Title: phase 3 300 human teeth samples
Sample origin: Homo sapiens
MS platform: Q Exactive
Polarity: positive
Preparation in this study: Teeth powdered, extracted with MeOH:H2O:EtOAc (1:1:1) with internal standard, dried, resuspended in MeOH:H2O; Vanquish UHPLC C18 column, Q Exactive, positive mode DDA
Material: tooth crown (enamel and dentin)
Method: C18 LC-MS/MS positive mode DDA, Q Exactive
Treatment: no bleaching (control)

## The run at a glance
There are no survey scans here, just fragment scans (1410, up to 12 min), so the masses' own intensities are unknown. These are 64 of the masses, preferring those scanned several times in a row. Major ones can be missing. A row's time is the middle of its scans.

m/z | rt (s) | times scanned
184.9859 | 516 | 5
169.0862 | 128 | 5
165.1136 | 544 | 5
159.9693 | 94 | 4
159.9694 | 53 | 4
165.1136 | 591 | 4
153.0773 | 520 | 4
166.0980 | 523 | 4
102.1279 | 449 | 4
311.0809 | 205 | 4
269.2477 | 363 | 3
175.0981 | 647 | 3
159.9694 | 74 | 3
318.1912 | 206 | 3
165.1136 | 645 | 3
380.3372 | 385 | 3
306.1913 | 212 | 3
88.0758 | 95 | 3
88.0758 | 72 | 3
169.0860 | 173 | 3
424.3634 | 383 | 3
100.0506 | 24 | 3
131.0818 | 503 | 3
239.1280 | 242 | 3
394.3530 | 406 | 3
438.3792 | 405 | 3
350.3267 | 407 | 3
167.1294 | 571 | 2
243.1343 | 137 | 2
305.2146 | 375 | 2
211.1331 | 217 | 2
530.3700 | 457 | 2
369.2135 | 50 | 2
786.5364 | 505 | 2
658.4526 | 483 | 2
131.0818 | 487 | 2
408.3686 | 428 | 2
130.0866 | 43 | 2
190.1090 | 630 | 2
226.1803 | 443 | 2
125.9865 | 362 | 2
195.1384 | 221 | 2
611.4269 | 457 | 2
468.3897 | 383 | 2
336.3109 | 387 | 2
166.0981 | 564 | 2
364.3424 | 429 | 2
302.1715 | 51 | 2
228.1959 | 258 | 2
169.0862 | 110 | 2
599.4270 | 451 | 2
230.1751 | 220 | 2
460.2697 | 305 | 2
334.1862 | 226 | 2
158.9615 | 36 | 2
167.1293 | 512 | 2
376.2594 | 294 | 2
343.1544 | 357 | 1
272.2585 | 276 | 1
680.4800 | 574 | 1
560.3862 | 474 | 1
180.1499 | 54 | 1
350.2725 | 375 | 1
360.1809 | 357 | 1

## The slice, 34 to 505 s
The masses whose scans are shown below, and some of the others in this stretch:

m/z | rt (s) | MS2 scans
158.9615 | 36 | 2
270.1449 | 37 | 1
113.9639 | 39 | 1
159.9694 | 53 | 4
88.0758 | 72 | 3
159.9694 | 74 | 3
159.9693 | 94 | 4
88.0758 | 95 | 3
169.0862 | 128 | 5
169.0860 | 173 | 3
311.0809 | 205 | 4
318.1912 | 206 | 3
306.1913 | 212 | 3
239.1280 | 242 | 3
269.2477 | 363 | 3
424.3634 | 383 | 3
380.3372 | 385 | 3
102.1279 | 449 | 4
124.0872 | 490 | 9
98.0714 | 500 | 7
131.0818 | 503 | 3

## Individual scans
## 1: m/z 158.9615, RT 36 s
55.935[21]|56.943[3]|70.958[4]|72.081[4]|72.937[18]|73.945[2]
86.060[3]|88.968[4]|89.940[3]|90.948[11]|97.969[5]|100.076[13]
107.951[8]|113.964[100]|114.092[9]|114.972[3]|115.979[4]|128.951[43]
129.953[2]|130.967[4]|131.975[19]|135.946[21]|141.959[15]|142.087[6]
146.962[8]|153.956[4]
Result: Likely salt cluster ion.

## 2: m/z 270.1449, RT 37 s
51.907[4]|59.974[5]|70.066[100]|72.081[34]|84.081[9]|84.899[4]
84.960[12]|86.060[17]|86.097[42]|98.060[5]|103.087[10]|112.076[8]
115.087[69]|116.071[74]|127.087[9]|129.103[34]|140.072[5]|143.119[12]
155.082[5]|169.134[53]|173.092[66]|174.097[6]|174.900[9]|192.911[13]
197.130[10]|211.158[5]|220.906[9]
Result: [M+H]+ of C12H19N3O4; a weak lead is Pro-Gly-Pro, O=C(NCC(=O)N1CCCC1C(=O)O)C1CCCN1 or something close to it.
Peak assignments: 70.066 = C4H8N+; 72.081 = C4H10N+; 84.081 = C5H10N+; 86.060 = C4H8NO+; 86.097 = C5H12N+; 98.060 = C5H8NO+; 103.087 = C4H11N2O+; 112.076 = C6H10NO+; 115.087 = C5H11N2O+; 116.071 = C5H10NO2+; 127.087 = C6H11N2O+; 129.103 = C6H13N2O+; 140.072 = C7H10NO2+; 143.119 = C7H15N2O+; 155.082 = C7H11N2O2+; 169.134 = C9H17N2O+; 173.092 = C7H13N2O3+; 197.130 = C10H17N2O2+

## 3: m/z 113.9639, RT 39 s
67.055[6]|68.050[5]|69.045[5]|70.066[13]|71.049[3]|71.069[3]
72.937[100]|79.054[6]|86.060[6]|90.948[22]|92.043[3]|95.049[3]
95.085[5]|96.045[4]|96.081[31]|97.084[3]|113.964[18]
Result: Likely iron adduct ion: FeC2H4NO+. A better scan would help confirm this.

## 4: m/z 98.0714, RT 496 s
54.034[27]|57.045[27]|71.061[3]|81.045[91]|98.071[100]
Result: Composition C4H8N3+; not identified further.
Peak assignments: 54.034 = C3H4N+; 57.045 = C2H5N2+; 81.045 = C4H5N2+; 98.071 = C4H8N3+ (precursor)

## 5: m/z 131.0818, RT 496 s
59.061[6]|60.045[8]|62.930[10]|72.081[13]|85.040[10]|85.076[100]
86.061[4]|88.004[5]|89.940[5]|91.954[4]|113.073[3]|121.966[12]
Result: C5H11N2O2+; most likely C5H10N2O2 as [M+H]+. No structure assigned.
Peak assignments: 59.061 = C2H7N2+; 60.045 = C2H6NO+; 72.081 = C4H10N+; 85.040 = C3H5N2O+; 85.076 = C4H9N2+
Ranked candidates for C5H10N2O2 [M+H]+: 12% O=C(O)C1CCCNN1; 5% 1-amino-l-proline, NN1CCCC1C(=O)O; 4% 2-(ethyldiazenyl)propanoic acid, CCN=NC(C)C(=O)O; 4% piperazine-2-carboxylic acid, O=C(O)C1CNCCN1; 75% none of these

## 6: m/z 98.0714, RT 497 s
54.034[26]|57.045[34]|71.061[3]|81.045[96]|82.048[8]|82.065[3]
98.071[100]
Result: Composition C4H8N3+; not identified further.
Peak assignments: 54.034 = C3H4N+; 57.045 = C2H5N2+; 81.045 = C4H5N2+; 98.071 = C4H8N3+ (precursor)

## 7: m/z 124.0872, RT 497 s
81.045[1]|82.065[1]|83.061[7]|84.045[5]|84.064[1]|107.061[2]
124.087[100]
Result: Composition C6H10N3+; not identified further.
Peak assignments: 81.045 = C4H5N2+; 82.065 = C5H8N+; 83.061 = C4H7N2+; 107.061 = C6H7N2+; 124.087 = C6H10N3+ (precursor)

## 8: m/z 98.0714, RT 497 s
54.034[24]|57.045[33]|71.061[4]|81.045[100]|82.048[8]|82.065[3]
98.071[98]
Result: Composition C4H8N3+; not identified further.
Peak assignments: 54.034 = C3H4N+; 57.045 = C2H5N2+; 81.045 = C4H5N2+; 98.071 = C4H8N3+ (precursor)

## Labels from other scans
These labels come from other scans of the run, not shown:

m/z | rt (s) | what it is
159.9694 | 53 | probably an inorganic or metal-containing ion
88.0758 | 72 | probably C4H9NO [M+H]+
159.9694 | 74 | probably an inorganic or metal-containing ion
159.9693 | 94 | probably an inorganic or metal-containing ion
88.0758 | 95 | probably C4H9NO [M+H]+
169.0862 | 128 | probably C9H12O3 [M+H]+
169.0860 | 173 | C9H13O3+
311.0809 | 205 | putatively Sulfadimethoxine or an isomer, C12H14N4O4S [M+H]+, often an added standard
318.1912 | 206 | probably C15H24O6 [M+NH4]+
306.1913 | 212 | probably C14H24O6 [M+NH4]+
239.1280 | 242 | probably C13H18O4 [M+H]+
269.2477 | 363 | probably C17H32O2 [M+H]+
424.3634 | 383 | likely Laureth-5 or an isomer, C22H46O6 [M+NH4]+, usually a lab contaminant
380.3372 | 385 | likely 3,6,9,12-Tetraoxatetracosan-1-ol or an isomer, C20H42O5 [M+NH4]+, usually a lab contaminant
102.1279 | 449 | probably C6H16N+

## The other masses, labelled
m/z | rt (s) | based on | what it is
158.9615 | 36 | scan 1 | probably a salt cluster ion
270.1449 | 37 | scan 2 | tentatively Pro-Gly-Pro or an isomer, C12H19N3O4 [M+H]+
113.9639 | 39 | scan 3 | probably an iron adduct ion
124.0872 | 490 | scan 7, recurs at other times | C6H10N3+ (perhaps background, or a peak's tail)
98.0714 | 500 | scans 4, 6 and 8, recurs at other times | C4H8N3+ (perhaps background, or a peak's tail)
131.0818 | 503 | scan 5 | probably C5H10N2O2 [M+H]+